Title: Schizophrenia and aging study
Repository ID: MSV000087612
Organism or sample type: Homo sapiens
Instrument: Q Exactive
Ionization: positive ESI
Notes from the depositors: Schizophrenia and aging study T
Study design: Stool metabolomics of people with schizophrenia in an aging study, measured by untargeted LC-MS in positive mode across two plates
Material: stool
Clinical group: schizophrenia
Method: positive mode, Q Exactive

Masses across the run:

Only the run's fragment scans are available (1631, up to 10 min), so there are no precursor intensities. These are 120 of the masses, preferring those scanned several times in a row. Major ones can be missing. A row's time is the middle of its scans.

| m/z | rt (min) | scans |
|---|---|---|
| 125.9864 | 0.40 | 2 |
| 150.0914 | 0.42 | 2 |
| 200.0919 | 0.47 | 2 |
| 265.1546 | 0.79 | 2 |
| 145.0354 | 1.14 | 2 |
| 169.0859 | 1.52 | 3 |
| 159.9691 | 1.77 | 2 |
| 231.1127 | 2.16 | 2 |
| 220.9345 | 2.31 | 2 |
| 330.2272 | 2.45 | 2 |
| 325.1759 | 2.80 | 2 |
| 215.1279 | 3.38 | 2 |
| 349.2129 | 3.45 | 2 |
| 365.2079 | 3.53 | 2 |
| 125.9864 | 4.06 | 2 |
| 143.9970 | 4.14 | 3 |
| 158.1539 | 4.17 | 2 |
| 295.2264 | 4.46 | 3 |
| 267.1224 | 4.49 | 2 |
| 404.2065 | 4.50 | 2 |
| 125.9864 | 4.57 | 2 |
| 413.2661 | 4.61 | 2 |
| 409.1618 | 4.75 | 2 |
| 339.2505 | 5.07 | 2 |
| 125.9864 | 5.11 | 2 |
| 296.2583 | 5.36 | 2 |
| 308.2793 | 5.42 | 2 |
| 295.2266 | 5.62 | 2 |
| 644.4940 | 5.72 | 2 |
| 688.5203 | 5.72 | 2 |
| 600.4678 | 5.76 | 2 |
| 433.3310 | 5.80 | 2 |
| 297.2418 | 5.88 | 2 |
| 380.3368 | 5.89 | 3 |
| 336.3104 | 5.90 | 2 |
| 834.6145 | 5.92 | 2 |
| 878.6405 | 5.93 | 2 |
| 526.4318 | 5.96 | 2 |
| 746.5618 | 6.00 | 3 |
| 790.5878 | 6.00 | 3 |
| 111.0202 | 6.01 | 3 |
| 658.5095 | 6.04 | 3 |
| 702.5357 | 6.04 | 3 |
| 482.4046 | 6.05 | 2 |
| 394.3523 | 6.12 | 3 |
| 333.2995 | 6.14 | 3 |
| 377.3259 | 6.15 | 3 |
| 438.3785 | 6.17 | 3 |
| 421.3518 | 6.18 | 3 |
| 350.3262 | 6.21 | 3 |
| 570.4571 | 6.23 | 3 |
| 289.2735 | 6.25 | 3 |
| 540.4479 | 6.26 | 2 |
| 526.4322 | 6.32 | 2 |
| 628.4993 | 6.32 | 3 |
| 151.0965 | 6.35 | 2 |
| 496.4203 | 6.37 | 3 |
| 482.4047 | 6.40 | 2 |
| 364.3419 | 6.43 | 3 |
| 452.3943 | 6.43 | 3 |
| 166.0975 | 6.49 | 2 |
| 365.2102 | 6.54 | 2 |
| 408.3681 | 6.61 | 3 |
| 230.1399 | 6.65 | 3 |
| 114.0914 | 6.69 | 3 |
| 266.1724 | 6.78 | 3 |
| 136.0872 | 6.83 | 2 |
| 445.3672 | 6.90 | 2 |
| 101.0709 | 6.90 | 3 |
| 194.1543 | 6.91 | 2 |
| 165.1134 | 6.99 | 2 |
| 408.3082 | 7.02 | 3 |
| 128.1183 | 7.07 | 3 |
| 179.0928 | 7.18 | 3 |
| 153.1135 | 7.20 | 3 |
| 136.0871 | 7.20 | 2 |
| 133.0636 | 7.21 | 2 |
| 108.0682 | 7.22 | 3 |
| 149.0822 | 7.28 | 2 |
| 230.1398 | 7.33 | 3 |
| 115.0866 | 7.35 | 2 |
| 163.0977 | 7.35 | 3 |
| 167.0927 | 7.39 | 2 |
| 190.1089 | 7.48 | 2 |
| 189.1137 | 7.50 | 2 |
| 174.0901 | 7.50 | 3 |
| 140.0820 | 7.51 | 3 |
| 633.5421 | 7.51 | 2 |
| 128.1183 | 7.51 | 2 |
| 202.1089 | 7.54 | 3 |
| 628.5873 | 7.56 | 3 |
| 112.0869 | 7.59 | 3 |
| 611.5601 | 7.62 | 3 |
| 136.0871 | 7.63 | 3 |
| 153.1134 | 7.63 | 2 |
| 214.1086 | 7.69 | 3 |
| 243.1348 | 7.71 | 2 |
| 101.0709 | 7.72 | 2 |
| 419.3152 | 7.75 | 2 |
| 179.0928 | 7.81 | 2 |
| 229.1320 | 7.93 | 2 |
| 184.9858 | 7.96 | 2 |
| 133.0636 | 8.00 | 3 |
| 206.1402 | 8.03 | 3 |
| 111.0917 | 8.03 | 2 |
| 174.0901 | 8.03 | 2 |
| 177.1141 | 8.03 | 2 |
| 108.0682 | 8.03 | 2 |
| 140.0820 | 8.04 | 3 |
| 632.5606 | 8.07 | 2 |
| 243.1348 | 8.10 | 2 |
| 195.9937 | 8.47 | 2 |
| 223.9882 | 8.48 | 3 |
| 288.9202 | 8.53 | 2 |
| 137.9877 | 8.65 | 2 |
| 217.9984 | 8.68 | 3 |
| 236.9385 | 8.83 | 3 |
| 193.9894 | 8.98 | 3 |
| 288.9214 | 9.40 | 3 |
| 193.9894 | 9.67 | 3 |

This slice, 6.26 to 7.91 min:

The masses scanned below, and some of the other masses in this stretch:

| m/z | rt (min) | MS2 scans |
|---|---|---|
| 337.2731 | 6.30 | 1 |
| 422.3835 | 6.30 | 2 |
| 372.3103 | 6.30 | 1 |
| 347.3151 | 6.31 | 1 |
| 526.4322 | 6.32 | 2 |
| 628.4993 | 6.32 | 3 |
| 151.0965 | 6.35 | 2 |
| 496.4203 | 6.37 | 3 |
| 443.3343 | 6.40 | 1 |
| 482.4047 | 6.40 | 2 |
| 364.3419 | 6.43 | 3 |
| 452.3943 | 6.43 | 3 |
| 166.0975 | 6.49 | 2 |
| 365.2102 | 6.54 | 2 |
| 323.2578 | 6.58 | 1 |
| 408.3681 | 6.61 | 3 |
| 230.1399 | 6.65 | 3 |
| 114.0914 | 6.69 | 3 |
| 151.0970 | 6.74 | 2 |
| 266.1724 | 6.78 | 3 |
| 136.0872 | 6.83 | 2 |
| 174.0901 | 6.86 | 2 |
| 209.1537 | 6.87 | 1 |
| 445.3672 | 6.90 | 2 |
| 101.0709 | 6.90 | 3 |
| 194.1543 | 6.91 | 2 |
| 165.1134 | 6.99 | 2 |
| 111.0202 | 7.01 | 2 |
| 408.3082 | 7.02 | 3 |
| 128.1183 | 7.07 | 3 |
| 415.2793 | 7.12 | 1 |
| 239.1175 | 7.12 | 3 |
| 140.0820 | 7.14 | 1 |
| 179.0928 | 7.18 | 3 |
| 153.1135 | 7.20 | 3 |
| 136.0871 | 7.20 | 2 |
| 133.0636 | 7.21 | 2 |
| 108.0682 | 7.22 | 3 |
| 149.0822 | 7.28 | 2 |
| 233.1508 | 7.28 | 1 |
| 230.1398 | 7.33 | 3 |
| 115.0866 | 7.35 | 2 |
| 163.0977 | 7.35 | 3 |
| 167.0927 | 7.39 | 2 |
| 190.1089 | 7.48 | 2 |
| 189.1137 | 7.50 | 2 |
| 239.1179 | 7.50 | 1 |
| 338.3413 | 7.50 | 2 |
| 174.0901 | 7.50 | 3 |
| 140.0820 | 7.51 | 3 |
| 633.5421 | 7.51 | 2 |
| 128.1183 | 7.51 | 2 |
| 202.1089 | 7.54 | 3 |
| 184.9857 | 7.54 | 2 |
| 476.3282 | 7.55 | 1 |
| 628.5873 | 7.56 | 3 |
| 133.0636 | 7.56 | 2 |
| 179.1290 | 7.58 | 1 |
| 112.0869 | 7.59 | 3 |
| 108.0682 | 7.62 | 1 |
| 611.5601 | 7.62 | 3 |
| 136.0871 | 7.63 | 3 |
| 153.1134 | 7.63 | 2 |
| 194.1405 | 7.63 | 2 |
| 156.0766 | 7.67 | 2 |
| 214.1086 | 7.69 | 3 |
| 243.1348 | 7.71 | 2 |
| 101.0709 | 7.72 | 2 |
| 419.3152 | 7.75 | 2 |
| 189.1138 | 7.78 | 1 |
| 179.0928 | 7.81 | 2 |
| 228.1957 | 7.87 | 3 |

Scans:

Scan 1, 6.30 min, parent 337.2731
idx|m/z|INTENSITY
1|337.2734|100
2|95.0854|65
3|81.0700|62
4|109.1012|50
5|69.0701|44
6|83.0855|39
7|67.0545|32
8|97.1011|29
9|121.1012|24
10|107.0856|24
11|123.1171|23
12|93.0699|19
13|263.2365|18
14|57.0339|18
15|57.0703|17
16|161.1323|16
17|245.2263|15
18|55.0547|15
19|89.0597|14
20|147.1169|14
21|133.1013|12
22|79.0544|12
Composition C21H37O3+; not identified further.
Annotated peaks: m/z 337.2734 C21H37O3+ (precursor); m/z 263.2365 C18H31O+ (loss of C3H6O2); m/z 245.2263 C18H29+ (loss of C3H8O3); m/z 161.1323 C12H17+; m/z 147.1169 C11H15+; m/z 133.1013 C10H13+; m/z 123.1171 C9H15+; m/z 121.1012 C9H13+; m/z 109.1012 C8H13+; m/z 107.0856 C8H11+; m/z 97.1011 C7H13+; m/z 95.0854 C7H11+; m/z 93.0699 C7H9+; m/z 83.0855 C6H11+; m/z 81.0700 C6H9+; m/z 79.0544 C6H7+; m/z 69.0701 C5H9+; m/z 67.0545 C5H7+; m/z 57.0703 C4H9+; m/z 57.0339 C3H5O+; m/z 55.0547 C4H7+

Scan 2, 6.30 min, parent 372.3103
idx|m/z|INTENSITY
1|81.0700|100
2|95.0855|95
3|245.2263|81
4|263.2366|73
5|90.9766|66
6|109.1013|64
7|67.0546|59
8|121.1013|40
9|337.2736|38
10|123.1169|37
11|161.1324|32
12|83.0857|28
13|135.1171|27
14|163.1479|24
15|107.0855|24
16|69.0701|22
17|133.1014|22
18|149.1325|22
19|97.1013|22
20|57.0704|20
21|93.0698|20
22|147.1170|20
Tentative: MG 18:2 (C21H38O4, [M+NH4]+).
Annotated peaks: m/z 337.2736 C21H37O3+ (loss of H2O + NH3); m/z 263.2366 C18H31O+; m/z 245.2263 C18H29+; m/z 163.1479 C12H19+; m/z 161.1324 C12H17+; m/z 149.1325 C11H17+; m/z 147.1170 C11H15+; m/z 135.1171 C10H15+; m/z 133.1014 C10H13+; m/z 123.1169 C9H15+; m/z 121.1013 C9H13+; m/z 109.1013 C8H13+; m/z 107.0855 C8H11+; m/z 97.1013 C7H13+; m/z 95.0855 C7H11+; m/z 93.0698 C7H9+; m/z 83.0857 C6H11+; m/z 81.0700 C6H9+

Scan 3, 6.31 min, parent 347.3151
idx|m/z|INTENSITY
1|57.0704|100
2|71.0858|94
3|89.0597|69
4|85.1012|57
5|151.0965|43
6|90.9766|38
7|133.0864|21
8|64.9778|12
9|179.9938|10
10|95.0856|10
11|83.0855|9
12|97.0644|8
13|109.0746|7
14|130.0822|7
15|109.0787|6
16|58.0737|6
Composition C20H43O4+; not identified further.
Annotated peaks: m/z 151.0965 C6H15O4+; m/z 97.0644 C6H9O+; m/z 95.0856 C7H11+; m/z 85.1012 C6H13+; m/z 83.0855 C6H11+; m/z 71.0858 C5H11+; m/z 57.0704 C4H9+

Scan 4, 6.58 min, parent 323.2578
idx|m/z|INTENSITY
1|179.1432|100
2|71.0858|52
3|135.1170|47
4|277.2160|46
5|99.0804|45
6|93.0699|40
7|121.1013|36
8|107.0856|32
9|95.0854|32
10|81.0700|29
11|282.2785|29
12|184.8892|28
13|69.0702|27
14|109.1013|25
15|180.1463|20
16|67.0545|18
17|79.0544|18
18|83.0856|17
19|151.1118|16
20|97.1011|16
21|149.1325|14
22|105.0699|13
Likely formula C20H34O3 ([M+H]+, ion C20H35O3+).
Annotated peaks: m/z 277.2160 C18H29O2+ (loss of C2H6O); m/z 179.1432 C12H19O+; m/z 151.1118 C10H15O+; m/z 149.1325 C11H17+; m/z 135.1170 C10H15+; m/z 121.1013 C9H13+; m/z 109.1013 C8H13+; m/z 107.0856 C8H11+; m/z 105.0699 C8H9+; m/z 99.0804 C6H11O+; m/z 97.1011 C7H13+; m/z 95.0854 C7H11+; m/z 93.0699 C7H9+; m/z 83.0856 C6H11+; m/z 81.0700 C6H9+; m/z 79.0544 C6H7+; m/z 71.0858 C5H11+; m/z 69.0702 C5H9+; m/z 67.0545 C5H7+

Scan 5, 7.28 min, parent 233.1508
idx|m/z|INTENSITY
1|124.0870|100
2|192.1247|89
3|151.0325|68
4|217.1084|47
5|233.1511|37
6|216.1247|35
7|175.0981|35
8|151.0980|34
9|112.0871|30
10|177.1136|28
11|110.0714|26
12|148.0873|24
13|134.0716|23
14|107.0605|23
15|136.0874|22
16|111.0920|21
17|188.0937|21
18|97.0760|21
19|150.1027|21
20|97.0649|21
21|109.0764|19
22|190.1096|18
Composition C11H17N6+; not identified further. Another ion of the same compound would help confirm this.
Annotated peaks: m/z 233.1511 C11H17N6+ (precursor); m/z 216.1247 C11H14N5+ (loss of NH3); m/z 192.1247 C9H14N5+ (loss of C2H3N); m/z 190.1096 C9H12N5+ (loss of C2H5N); m/z 188.0937 C9H10N5+ (loss of C2H7N); m/z 175.0981 C9H11N4+ (loss of C2H6N2); m/z 151.0980 C7H11N4+ (loss of C4H6N2); m/z 150.1027 C8H12N3+ (loss of C3H5N3); m/z 148.0873 C8H10N3+ (loss of C3H7N3); m/z 136.0874 C7H10N3+ (loss of C4H7N3); m/z 134.0716 C7H8N3+ (loss of C4H9N3); m/z 124.0870 C6H10N3+; m/z 112.0871 C5H10N3+; m/z 111.0920 C6H11N2+; m/z 110.0714 C5H8N3+; m/z 109.0764 C6H9N2+; m/z 107.0605 C6H7N2+; m/z 97.0760 C5H9N2+

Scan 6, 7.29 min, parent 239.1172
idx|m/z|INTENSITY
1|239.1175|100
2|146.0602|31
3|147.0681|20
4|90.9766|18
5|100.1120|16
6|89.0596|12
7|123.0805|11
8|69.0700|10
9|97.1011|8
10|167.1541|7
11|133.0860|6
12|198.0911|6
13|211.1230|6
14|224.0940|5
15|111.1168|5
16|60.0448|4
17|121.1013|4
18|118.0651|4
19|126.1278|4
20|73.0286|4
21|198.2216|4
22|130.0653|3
Ion formula probably C15H15N2O+. A better scan would help confirm this.
Annotated peaks: m/z 239.1175 C15H15N2O+ (precursor); m/z 224.0940 C14H12N2O+•; m/z 211.1230 C14H15N2+ (loss of CO); m/z 198.0911 C13H12NO+ (loss of C2H3N); m/z 147.0681 C9H9NO+•; m/z 146.0602 C9H8NO+ (loss of C6H7N); m/z 130.0653 C9H8N+; m/z 123.0805 C8H11O+; m/z 118.0651 C8H8N+; m/z 69.0700 C5H9+; m/z 60.0448 C2H6NO+

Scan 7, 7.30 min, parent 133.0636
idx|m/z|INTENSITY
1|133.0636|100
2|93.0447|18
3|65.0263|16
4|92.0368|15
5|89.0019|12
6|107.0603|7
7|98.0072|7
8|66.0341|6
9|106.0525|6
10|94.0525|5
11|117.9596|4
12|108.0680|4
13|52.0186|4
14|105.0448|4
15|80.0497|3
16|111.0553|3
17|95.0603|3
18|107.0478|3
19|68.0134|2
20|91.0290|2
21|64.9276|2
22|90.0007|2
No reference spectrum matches. No formula scored well. Neutral losses: HCN to 106.0525. Small ions: 105.0448 C6H5N2+, 93.0447 C5H5N2+, 91.0290 C5H3N2+, 66.0341 C4H4N+.

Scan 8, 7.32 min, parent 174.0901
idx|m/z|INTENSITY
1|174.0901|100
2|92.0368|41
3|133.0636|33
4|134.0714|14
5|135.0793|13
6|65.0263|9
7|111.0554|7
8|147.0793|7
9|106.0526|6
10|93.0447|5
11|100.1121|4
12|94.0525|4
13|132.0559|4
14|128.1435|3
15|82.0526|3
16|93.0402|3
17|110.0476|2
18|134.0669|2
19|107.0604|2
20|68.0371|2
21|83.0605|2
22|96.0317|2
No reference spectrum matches. No formula scored well. Neutral losses: HCN to 147.0793. Small ions: 134.0714 C7H8N3+, 132.0559 C7H6N3+, 107.0604 C6H7N2+, 100.1121 C6H14N+.

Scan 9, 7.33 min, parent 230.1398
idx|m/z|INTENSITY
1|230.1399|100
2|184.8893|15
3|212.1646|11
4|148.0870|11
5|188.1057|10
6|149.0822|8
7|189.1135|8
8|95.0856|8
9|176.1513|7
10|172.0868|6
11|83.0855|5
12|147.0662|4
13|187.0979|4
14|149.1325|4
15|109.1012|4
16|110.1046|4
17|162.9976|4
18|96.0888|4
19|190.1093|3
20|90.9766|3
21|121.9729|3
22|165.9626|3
Ion formula probably C12H16N5+. A better scan would help confirm this.
Annotated peaks: m/z 230.1399 C12H16N5+ (precursor); m/z 190.1093 C9H12N5+ (loss of C3H4); m/z 189.1135 C10H13N4+ (loss of C2H3N); m/z 188.1057 C10H12N4+•; m/z 187.0979 C10H11N4+ (loss of C2H5N); m/z 172.0868 C10H10N3+ (loss of C2H6N2); m/z 149.0822 C7H9N4+ (loss of C5H7N); m/z 148.0870 C8H10N3+ (loss of C4H6N2); m/z 147.0662 C7H7N4+ (loss of C5H9N); m/z 109.1012 C8H13+; m/z 95.0856 C7H11+; m/z 83.0855 C6H11+

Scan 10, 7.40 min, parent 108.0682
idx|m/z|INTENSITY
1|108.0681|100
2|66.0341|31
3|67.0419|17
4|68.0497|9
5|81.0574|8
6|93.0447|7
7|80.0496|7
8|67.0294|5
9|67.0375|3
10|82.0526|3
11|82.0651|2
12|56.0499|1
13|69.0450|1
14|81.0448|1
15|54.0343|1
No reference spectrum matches. No formula scored well. Neutral losses: HCN to 81.0574. Small ions: 93.0447 C5H5N2+, 80.0496 C5H6N+, 68.0497 C4H6N+, 67.0294 C3H3N2+, 66.0341 C4H4N+.

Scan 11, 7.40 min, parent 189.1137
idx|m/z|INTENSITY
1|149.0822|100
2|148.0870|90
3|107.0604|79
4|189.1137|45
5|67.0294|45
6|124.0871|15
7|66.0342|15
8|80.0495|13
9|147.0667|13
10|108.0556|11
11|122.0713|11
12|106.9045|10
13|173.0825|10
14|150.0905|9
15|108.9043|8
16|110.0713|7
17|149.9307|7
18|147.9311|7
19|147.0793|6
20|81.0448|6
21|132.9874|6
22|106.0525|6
Ion formula probably C10H13N4+.
Annotated peaks: m/z 189.1137 C10H13N4+ (precursor); m/z 173.0825 C9H9N4+ (loss of CH4); m/z 149.0822 C7H9N4+ (loss of C3H4); m/z 148.0870 C8H10N3+ (loss of C2H3N); m/z 147.0667 C7H7N4+ (loss of C3H6); m/z 124.0871 C6H10N3+ (loss of C4H3N); m/z 122.0713 C6H8N3+ (loss of C4H5N); m/z 110.0713 C5H8N3+ (loss of C5H5N); m/z 108.0556 C5H6N3+ (loss of C5H7N); m/z 107.0604 C6H7N2+ (loss of C4H6N2); m/z 81.0448 C4H5N2+; m/z 80.0495 C5H6N+; m/z 67.0294 C3H3N2+; m/z 66.0342 C4H4N+

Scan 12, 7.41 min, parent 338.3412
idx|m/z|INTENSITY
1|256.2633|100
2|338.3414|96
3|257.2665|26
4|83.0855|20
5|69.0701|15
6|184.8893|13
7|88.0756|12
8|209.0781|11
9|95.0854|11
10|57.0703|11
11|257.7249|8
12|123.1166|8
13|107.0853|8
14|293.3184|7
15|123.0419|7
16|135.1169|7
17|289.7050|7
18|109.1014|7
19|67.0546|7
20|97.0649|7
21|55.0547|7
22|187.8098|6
Likely formula C22H43NO ([M+H]+, ion C22H44NO+).
Annotated peaks: m/z 338.3414 C22H44NO+ (precursor); m/z 256.2633 C16H34NO+ (loss of C6H10); m/z 135.1169 C10H15+; m/z 123.1166 C9H15+; m/z 109.1014 C8H13+; m/z 107.0853 C8H11+; m/z 97.0649 C6H9O+; m/z 95.0854 C7H11+; m/z 88.0756 C4H10NO+; m/z 83.0855 C6H11+; m/z 69.0701 C5H9+; m/z 67.0546 C5H7+; m/z 57.0703 C4H9+; m/z 55.0547 C4H7+

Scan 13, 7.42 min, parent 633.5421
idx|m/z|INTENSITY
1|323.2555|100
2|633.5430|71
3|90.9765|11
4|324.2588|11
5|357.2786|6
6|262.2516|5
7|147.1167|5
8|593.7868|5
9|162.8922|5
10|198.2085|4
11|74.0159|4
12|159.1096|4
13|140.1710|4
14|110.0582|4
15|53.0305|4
Likely formula C38H74O5 ([M+Na]+, ion C38H74NaO5+). Another ion of the same compound would help confirm this.
Annotated peaks: m/z 633.5430 C38H74NaO5+ (precursor); m/z 323.2555 C18H36NaO3+; m/z 147.1167 C11H15+

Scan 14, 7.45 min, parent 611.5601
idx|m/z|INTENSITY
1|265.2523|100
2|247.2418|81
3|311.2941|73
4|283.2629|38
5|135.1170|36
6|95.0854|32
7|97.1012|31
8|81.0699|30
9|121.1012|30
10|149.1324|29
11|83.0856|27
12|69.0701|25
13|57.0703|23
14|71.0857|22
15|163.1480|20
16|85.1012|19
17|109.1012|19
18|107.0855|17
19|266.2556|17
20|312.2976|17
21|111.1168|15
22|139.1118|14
Ion formula probably C38H75O5+.
Annotated peaks: m/z 311.2941 C20H39O2+; m/z 283.2629 C18H35O2+; m/z 265.2523 C18H33O+; m/z 247.2418 C18H31+; m/z 163.1480 C12H19+; m/z 149.1324 C11H17+; m/z 139.1118 C9H15O+; m/z 135.1170 C10H15+; m/z 121.1012 C9H13+; m/z 111.1168 C8H15+; m/z 109.1012 C8H13+; m/z 107.0855 C8H11+; m/z 97.1012 C7H13+; m/z 95.0854 C7H11+; m/z 85.1012 C6H13+; m/z 83.0856 C6H11+; m/z 81.0699 C6H9+; m/z 71.0857 C5H11+; m/z 69.0701 C5H9+; m/z 57.0703 C4H9+

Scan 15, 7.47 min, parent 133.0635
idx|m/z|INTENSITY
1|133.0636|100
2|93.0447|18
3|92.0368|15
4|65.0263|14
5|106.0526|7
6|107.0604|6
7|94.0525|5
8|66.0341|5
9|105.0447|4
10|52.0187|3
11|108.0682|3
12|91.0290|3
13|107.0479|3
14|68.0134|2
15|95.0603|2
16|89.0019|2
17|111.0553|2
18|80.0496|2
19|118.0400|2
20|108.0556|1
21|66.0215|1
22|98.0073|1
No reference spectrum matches. No formula scored well. Neutral losses: HCN to 106.0526. Small ions: 118.0400 C6H4N3+, 105.0447 C6H5N2+, 93.0447 C5H5N2+, 91.0290 C5H3N2+, 66.0341 C4H4N+.

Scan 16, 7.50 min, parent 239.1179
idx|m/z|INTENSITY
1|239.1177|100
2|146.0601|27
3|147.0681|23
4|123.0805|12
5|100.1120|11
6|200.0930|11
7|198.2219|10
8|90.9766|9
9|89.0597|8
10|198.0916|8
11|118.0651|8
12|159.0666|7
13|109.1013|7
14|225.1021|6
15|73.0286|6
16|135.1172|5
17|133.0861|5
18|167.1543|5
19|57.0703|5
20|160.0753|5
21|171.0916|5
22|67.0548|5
Likely formula C15H14N2O ([M+H]+, ion C15H15N2O+).

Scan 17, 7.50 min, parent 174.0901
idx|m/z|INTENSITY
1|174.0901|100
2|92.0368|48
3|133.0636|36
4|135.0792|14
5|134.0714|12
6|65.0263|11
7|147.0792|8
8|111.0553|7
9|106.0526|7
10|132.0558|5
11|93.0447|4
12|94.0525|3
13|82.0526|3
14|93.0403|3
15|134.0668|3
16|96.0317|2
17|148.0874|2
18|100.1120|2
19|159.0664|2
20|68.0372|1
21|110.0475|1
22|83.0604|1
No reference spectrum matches. No formula scored well. Neutral losses: HCN to 147.0792. Small ions: 134.0714 C7H8N3+, 132.0558 C7H6N3+.

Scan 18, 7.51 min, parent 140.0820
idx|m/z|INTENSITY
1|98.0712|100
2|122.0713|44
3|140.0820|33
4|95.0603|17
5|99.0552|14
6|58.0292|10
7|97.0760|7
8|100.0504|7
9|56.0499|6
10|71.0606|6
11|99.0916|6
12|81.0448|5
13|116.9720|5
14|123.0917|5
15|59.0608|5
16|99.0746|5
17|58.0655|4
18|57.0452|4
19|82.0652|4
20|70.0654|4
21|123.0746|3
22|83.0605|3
Likely formula C6H9N3O ([M+H]+, ion C6H10N3O+).
Annotated peaks: m/z 140.0820 C6H10N3O+ (precursor); m/z 122.0713 C6H8N3+ (loss of H2O); m/z 100.0504 C3H6N3O+ (loss of C3H4); m/z 99.0552 C4H7N2O+ (loss of C2H3N); m/z 98.0712 C4H8N3+ (loss of C2H2O); m/z 97.0760 C5H9N2+ (loss of HNCO); m/z 95.0603 C5H7N2+ (loss of CH3NO); m/z 81.0448 C4H5N2+ (loss of C2H5NO); m/z 71.0606 C3H7N2+ (loss of C3H3NO); m/z 59.0608 C2H7N2+ (loss of C4H3NO); m/z 58.0655 C3H8N+ (loss of C3H2N2O); m/z 58.0292 C2H4NO+ (loss of C4H6N2); m/z 57.0452 C2H5N2+ (loss of C4H5NO); m/z 56.0499 C3H6N+ (loss of C3H4N2O)

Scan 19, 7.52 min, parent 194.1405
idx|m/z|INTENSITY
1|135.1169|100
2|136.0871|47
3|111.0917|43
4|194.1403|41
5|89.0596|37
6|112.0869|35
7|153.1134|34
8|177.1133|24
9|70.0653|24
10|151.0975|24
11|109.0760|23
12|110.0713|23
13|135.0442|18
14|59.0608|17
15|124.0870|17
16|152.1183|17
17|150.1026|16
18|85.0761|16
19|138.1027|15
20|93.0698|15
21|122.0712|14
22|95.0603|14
Ion formula probably C9H16N5+. A better scan would help confirm this.
Annotated peaks: m/z 194.1403 C9H16N5+ (precursor); m/z 153.1134 C7H13N4+ (loss of C2H3N); m/z 152.1183 C8H14N3+ (loss of CH2N2); m/z 151.0975 C7H11N4+ (loss of C2H5N); m/z 150.1026 C8H12N3+ (loss of CH4N2); m/z 138.1027 C7H12N3+ (loss of C2H4N2); m/z 136.0871 C7H10N3+ (loss of C2H6N2); m/z 124.0870 C6H10N3+ (loss of C3H6N2); m/z 122.0712 C6H8N3+ (loss of C3H8N2); m/z 112.0869 C5H10N3+ (loss of C4H6N2); m/z 111.0917 C6H11N2+ (loss of C3H5N3); m/z 110.0713 C5H8N3+ (loss of C4H8N2); m/z 109.0760 C6H9N2+ (loss of C3H7N3); m/z 95.0603 C5H7N2+ (loss of C4H9N3); m/z 85.0761 C4H9N2+; m/z 70.0653 C4H8N+; m/z 59.0608 C2H7N2+

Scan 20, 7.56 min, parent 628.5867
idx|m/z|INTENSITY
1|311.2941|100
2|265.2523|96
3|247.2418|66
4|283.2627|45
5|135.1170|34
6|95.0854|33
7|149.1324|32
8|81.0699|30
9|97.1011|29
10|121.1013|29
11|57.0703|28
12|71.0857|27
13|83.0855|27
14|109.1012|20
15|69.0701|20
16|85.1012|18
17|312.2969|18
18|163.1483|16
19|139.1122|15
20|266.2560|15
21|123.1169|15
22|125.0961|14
Appears at about the same time as scan 13, and the two masses fit one molecule, C38H74O5, as [M+Na]+ there and [M+NH4]+ here. Tentatively (18-ethoxy-18-oxooctadecan-7-yl) 12-hydroxyoctadecanoate, CCCCCCC(O)CCCCCCCCCCC(=O)OC(CCCCCC)CCCCCCCCCCC(=O)OCC or a related isomer (C38H74O5, [M+NH4]+).
Annotated peaks: m/z 311.2941 C20H39O2+; m/z 283.2627 C18H35O2+; m/z 265.2523 C18H33O+; m/z 247.2418 C18H31+; m/z 163.1483 C12H19+; m/z 149.1324 C11H17+; m/z 139.1122 C9H15O+; m/z 135.1170 C10H15+; m/z 125.0961 C8H13O+; m/z 123.1169 C9H15+; m/z 121.1013 C9H13+; m/z 109.1012 C8H13+; m/z 97.1011 C7H13+; m/z 95.0854 C7H11+; m/z 85.1012 C6H13+; m/z 83.0855 C6H11+; m/z 81.0699 C6H9+; m/z 71.0857 C5H11+; m/z 69.0701 C5H9+; m/z 57.0703 C4H9+
Ranked candidates for C38H74O5 [M+NH4]+: (18-ethoxy-18-oxooctadecan-7-yl) 12-hydroxyoctadecanoate, CCCCCCC(O)CCCCCCCCCCC(=O)OC(CCCCCC)CCCCCCCCCCC(=O)OCC: 0.22; not listed: 0.78

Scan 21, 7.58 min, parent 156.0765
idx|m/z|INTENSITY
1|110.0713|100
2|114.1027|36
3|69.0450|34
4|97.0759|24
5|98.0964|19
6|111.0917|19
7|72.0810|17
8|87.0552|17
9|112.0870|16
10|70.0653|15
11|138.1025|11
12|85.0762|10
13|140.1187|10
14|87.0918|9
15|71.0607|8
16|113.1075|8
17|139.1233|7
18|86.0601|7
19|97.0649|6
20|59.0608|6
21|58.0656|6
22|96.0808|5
Tentatively histidine, NC(Cc1c[nH]cn1)C(=O)O (C6H9N3O2, [M+H]+).
Annotated peaks: m/z 112.0870 C5H10N3+ (loss of CO2); m/z 110.0713 C5H8N3+ (loss of CH2O2); m/z 97.0759 C5H9N2+ (loss of CHNO2); m/z 87.0552 C3H7N2O+ (loss of C3H3NO); m/z 86.0601 C4H8NO+ (loss of C2H2N2O); m/z 85.0762 C4H9N2+ (loss of C2HNO2); m/z 72.0810 C4H10N+ (loss of C2N2O2); m/z 71.0607 C3H7N2+ (loss of C3H3NO2); m/z 70.0653 C4H8N+ (loss of C2H2N2O2); m/z 69.0450 C3H5N2+ (loss of C3H5NO2); m/z 59.0608 C2H7N2+ (loss of C4H3NO2); m/z 58.0656 C3H8N+ (loss of C3H2N2O2)
Ranked candidates for C6H9N3O2 [M+H]+: histidine, NC(Cc1c[nH]cn1)C(=O)O: 0.63; not listed: 0.37

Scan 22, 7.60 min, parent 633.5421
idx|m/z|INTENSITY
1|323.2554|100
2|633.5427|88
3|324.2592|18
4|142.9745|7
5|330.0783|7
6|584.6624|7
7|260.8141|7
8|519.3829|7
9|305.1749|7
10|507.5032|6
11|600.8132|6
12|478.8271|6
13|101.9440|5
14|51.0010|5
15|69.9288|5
Elutes with scan 20, and together they fit one molecule, C38H74O5, as [M+NH4]+ there and [M+Na]+ here. That would make the ion C38H74NaO5+.
Annotated peaks: m/z 633.5427 C38H74NaO5+ (precursor); m/z 323.2554 C18H36NaO3+

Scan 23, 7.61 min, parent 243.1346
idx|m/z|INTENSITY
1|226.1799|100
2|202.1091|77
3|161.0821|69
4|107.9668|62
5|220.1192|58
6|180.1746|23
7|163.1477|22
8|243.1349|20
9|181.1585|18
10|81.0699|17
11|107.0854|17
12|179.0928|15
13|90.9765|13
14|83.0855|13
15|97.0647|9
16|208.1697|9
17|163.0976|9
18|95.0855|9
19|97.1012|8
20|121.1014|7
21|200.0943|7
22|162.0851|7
Ion formula probably C12H15N6+. Another ion of the same compound would help confirm this. Some main peaks are unassigned, so the spectrum may be mixed.

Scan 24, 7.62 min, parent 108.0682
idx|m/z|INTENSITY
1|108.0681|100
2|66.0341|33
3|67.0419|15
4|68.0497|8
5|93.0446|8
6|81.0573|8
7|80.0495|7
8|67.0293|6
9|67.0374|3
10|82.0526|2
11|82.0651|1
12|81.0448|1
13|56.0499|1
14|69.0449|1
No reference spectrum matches. No formula scored well. Neutral losses: HCN to 81.0573. Small ions: 93.0446 C5H5N2+, 80.0495 C5H6N+, 68.0497 C4H6N+, 67.0293 C3H3N2+, 66.0341 C4H4N+.

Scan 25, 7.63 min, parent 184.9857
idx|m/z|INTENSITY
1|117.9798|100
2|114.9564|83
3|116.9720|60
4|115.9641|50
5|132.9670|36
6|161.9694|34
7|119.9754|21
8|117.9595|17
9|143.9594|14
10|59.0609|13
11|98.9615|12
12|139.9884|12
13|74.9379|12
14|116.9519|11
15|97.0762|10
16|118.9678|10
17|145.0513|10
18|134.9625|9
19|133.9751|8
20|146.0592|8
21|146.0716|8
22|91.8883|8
Reads as inorganic or metal-containing ion. A better scan would help confirm this.

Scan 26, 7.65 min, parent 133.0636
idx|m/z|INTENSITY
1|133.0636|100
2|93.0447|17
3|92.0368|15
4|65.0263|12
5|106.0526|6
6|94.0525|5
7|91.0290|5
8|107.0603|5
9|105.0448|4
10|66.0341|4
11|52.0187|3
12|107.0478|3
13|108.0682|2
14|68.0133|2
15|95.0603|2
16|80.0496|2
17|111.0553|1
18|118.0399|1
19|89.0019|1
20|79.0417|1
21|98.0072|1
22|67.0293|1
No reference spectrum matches. No formula scored well. Neutral losses: HCN to 106.0526. Small ions: 118.0399 C6H4N3+, 105.0448 C6H5N2+, 93.0447 C5H5N2+, 91.0290 C5H3N2+, 66.0341 C4H4N+.

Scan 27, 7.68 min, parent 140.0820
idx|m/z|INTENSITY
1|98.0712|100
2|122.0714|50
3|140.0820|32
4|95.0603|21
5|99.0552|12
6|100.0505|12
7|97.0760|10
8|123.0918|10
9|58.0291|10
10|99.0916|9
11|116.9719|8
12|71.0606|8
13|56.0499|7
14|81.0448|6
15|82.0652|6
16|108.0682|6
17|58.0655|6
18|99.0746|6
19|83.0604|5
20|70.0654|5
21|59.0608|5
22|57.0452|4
Likely formula C6H9N3O ([M+H]+, ion C6H10N3O+).
Annotated peaks: m/z 140.0820 C6H10N3O+ (precursor); m/z 122.0714 C6H8N3+ (loss of H2O); m/z 100.0505 C3H6N3O+ (loss of C3H4); m/z 99.0552 C4H7N2O+ (loss of C2H3N); m/z 98.0712 C4H8N3+ (loss of C2H2O); m/z 97.0760 C5H9N2+ (loss of HNCO); m/z 95.0603 C5H7N2+ (loss of CH3NO); m/z 83.0604 C4H7N2+ (loss of C2H3NO); m/z 82.0652 C5H8N+ (loss of CH2N2O); m/z 81.0448 C4H5N2+ (loss of C2H5NO); m/z 71.0606 C3H7N2+ (loss of C3H3NO); m/z 70.0654 C4H8N+ (loss of C2H2N2O); m/z 59.0608 C2H7N2+ (loss of C4H3NO); m/z 58.0655 C3H8N+ (loss of C3H2N2O); m/z 58.0291 C2H4NO+ (loss of C4H6N2); m/z 56.0499 C3H6N+ (loss of C3H4N2O)

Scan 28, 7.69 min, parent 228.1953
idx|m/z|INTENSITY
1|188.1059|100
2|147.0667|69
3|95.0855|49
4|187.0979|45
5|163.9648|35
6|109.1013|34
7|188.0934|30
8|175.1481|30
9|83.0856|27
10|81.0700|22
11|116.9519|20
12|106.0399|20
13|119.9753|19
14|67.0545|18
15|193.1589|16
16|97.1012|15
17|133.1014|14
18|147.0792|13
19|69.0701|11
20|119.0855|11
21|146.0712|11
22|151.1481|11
Ion formula probably C13H26NO2+. Some main peaks are unassigned, so the spectrum may be mixed.

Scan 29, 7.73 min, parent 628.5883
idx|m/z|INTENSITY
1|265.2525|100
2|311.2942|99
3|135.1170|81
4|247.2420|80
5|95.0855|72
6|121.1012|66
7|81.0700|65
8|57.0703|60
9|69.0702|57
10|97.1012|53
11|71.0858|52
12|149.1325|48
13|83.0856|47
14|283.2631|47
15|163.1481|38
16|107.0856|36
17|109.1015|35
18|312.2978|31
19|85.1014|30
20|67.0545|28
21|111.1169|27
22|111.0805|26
This mass peaks at the same time as that of scan 13, and together they fit one molecule, C38H74O5, as [M+Na]+ there and [M+NH4]+ here. That would make the ion C38H78NO5+.
Annotated peaks: m/z 311.2942 C20H39O2+; m/z 283.2631 C18H35O2+; m/z 265.2525 C18H33O+; m/z 247.2420 C18H31+; m/z 163.1481 C12H19+; m/z 149.1325 C11H17+; m/z 135.1170 C10H15+; m/z 121.1012 C9H13+; m/z 111.1169 C8H15+; m/z 111.0805 C7H11O+; m/z 109.1015 C8H13+; m/z 107.0856 C8H11+; m/z 97.1012 C7H13+; m/z 95.0855 C7H11+; m/z 85.1014 C6H13+; m/z 83.0856 C6H11+; m/z 81.0700 C6H9+; m/z 71.0858 C5H11+; m/z 69.0702 C5H9+; m/z 67.0545 C5H7+; m/z 57.0703 C4H9+
Ranked candidates for C38H74O5 [M+NH4]+: (18-ethoxy-18-oxooctadecan-7-yl) 12-hydroxyoctadecanoate, CCCCCCC(O)CCCCCCCCCCC(=O)OC(CCCCCC)CCCCCCCCCCC(=O)OCC: 0.11; not listed: 0.89

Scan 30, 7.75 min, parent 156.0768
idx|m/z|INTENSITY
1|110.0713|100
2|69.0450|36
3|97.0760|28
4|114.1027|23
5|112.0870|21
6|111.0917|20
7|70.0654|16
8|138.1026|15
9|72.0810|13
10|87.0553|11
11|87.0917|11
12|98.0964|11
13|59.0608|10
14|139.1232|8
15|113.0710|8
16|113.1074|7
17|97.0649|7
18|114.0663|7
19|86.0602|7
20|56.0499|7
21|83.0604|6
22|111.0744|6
Tentatively histidine, NC(Cc1c[nH]cn1)C(=O)O (C6H9N3O2, [M+H]+).
Annotated peaks: m/z 114.0663 C4H8N3O+ (loss of C2H2O); m/z 113.0710 C5H9N2O+ (loss of HNCO); m/z 112.0870 C5H10N3+ (loss of CO2); m/z 110.0713 C5H8N3+ (loss of CH2O2); m/z 97.0760 C5H9N2+ (loss of CHNO2); m/z 87.0553 C3H7N2O+ (loss of C3H3NO); m/z 86.0602 C4H8NO+ (loss of C2H2N2O); m/z 83.0604 C4H7N2+ (loss of C2H3NO2); m/z 72.0810 C4H10N+ (loss of C2N2O2); m/z 70.0654 C4H8N+ (loss of C2H2N2O2); m/z 69.0450 C3H5N2+ (loss of C3H5NO2); m/z 59.0608 C2H7N2+ (loss of C4H3NO2); m/z 56.0499 C3H6N+
Ranked candidates for C6H9N3O2 [M+H]+: histidine, NC(Cc1c[nH]cn1)C(=O)O: 0.63; not listed: 0.37

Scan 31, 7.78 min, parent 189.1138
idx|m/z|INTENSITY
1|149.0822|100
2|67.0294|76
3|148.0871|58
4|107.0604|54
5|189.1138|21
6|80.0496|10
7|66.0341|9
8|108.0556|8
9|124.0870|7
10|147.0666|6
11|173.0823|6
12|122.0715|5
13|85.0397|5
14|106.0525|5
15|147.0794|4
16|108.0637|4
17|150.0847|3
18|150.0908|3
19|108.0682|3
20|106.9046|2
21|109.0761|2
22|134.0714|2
Ion formula probably C10H13N4+.
Annotated peaks: m/z 189.1138 C10H13N4+ (precursor); m/z 173.0823 C9H9N4+ (loss of CH4); m/z 149.0822 C7H9N4+ (loss of C3H4); m/z 148.0871 C8H10N3+ (loss of C2H3N); m/z 147.0666 C7H7N4+ (loss of C3H6); m/z 124.0870 C6H10N3+ (loss of C4H3N); m/z 122.0715 C6H8N3+ (loss of C4H5N); m/z 108.0556 C5H6N3+ (loss of C5H7N); m/z 107.0604 C6H7N2+ (loss of C4H6N2); m/z 80.0496 C5H6N+; m/z 67.0294 C3H3N2+; m/z 66.0341 C4H4N+

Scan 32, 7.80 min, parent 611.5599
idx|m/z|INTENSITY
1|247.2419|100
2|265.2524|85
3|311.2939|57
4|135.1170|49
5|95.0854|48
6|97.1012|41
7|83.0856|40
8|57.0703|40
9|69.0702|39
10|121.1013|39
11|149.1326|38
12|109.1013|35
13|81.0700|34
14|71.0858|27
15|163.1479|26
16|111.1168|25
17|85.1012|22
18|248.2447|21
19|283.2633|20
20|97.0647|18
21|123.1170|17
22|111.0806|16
This mass peaks at the same time as that of scan 20, and together they fit one molecule, C38H74O5, as [M+NH4]+ there and [M+H]+ here. So this ion is probably C38H75O5+.
Annotated peaks: m/z 311.2939 C20H39O2+; m/z 283.2633 C18H35O2+; m/z 265.2524 C18H33O+; m/z 247.2419 C18H31+; m/z 163.1479 C12H19+; m/z 149.1326 C11H17+; m/z 135.1170 C10H15+; m/z 123.1170 C9H15+; m/z 121.1013 C9H13+; m/z 111.1168 C8H15+; m/z 111.0806 C7H11O+; m/z 109.1013 C8H13+; m/z 97.1012 C7H13+; m/z 97.0647 C6H9O+; m/z 95.0854 C7H11+; m/z 85.1012 C6H13+; m/z 83.0856 C6H11+; m/z 81.0700 C6H9+; m/z 71.0858 C5H11+; m/z 69.0702 C5H9+; m/z 57.0703 C4H9+

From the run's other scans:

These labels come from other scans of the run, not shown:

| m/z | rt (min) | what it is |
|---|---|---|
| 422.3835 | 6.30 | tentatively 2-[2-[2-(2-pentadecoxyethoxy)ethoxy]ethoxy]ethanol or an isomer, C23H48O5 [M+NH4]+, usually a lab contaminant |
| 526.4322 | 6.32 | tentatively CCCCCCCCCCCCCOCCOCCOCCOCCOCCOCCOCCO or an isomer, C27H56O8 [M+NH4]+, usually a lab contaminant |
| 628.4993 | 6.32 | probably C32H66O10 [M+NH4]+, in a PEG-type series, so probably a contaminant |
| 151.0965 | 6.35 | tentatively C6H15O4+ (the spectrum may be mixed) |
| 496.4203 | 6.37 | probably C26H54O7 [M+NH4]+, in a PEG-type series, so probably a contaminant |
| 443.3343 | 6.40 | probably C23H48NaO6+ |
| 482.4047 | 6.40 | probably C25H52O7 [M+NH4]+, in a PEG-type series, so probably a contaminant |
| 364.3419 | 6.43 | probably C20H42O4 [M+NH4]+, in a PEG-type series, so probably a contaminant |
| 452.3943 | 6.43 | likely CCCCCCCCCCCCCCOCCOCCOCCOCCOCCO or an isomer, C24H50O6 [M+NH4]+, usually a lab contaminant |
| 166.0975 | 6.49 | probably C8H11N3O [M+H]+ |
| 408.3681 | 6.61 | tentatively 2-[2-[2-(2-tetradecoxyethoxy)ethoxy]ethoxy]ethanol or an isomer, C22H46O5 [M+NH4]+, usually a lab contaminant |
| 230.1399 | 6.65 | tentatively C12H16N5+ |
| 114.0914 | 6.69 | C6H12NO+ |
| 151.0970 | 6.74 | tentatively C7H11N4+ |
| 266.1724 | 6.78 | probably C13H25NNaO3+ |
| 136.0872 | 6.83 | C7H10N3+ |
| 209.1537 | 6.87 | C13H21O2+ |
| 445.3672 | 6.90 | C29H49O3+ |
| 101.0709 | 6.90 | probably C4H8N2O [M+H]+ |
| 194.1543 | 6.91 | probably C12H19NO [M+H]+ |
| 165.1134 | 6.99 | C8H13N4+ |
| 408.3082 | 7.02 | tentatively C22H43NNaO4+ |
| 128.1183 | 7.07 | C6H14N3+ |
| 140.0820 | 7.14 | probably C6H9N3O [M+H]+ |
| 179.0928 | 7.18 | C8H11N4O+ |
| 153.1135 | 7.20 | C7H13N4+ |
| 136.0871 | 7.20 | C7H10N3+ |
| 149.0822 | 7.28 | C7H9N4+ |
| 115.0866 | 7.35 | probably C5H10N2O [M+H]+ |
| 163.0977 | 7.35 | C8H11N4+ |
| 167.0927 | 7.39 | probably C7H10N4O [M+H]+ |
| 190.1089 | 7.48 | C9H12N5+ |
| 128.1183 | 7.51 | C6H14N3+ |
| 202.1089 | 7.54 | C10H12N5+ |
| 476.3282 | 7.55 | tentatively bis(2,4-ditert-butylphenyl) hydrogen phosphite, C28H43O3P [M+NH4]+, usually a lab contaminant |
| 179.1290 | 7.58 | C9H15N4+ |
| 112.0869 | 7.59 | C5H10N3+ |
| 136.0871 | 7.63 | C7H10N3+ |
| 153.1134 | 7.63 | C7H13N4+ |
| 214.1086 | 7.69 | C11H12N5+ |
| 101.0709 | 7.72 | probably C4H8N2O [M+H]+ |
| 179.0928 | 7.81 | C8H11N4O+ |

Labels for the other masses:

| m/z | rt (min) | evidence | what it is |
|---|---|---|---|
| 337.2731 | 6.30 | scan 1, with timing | probably [M+H-H2O]+ of the molecule that gives 372.3103 (tentatively MG 18:2 or an isomer) |
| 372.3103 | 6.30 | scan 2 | tentatively MG 18:2 or an isomer, C21H38O4 [M+NH4]+ |
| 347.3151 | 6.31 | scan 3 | C20H43O4+ |
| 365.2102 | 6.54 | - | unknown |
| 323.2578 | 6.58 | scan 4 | probably C20H34O3 [M+H]+ |
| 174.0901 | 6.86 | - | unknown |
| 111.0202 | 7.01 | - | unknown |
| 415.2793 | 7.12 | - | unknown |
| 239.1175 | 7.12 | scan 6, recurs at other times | tentatively C15H15N2O+ (perhaps background, or a peak's tail) |
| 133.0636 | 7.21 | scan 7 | unknown |
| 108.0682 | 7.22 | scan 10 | unknown |
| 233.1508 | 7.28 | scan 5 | probably C11H17N6+ |
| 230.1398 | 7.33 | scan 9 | tentatively C12H16N5+ |
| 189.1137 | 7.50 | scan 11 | tentatively C10H13N4+ |
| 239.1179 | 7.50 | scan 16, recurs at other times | probably C15H14N2O [M+H]+ (perhaps background, or a peak's tail) |
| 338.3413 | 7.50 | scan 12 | probably C22H43NO [M+H]+ |
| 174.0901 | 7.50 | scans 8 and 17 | unknown |
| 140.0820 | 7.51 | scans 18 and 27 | probably C6H9N3O [M+H]+ |
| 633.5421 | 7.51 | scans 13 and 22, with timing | probably [M+Na]+ of the molecule that gives 628.5873 (C38H74O5) |
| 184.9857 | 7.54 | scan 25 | probably an inorganic or metal-containing ion |
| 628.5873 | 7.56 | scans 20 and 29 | tentatively (18-ethoxy-18-oxooctadecan-7-yl) 12-hydroxyoctadecanoate or an isomer, C38H74O5 [M+NH4]+ |
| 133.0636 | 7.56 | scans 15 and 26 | unknown |
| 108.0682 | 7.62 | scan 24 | unknown |
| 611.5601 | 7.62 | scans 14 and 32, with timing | probably [M+H]+ of the molecule that gives 628.5873 (C38H74O5) |
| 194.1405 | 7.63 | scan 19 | tentatively C9H16N5+ |
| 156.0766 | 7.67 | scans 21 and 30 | tentatively histidine, C6H9N3O2 [M+H]+ |
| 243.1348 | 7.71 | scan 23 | tentatively C12H15N6+ (the spectrum may be mixed) |
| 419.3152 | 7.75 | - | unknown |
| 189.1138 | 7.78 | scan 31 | tentatively C10H13N4+ |
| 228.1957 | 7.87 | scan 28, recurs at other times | tentatively C13H26NO2+ (the spectrum may be mixed) (perhaps background, or a peak's tail) |

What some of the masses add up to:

- At 6.30 min, 2 masses probably come from one molecule, tentatively MG 18:2 or an isomer (C21H38O4): 372.3103 [M+NH4]+ and 337.2731 [M+H-H2O]+.
- At 7.56 min, 3 masses probably come from one molecule, tentatively (18-ethoxy-18-oxooctadecan-7-yl) 12-hydroxyoctadecanoate or an isomer (C38H74O5): 628.5873 [M+NH4]+, 611.5601 [M+H]+ and 633.5421 [M+Na]+.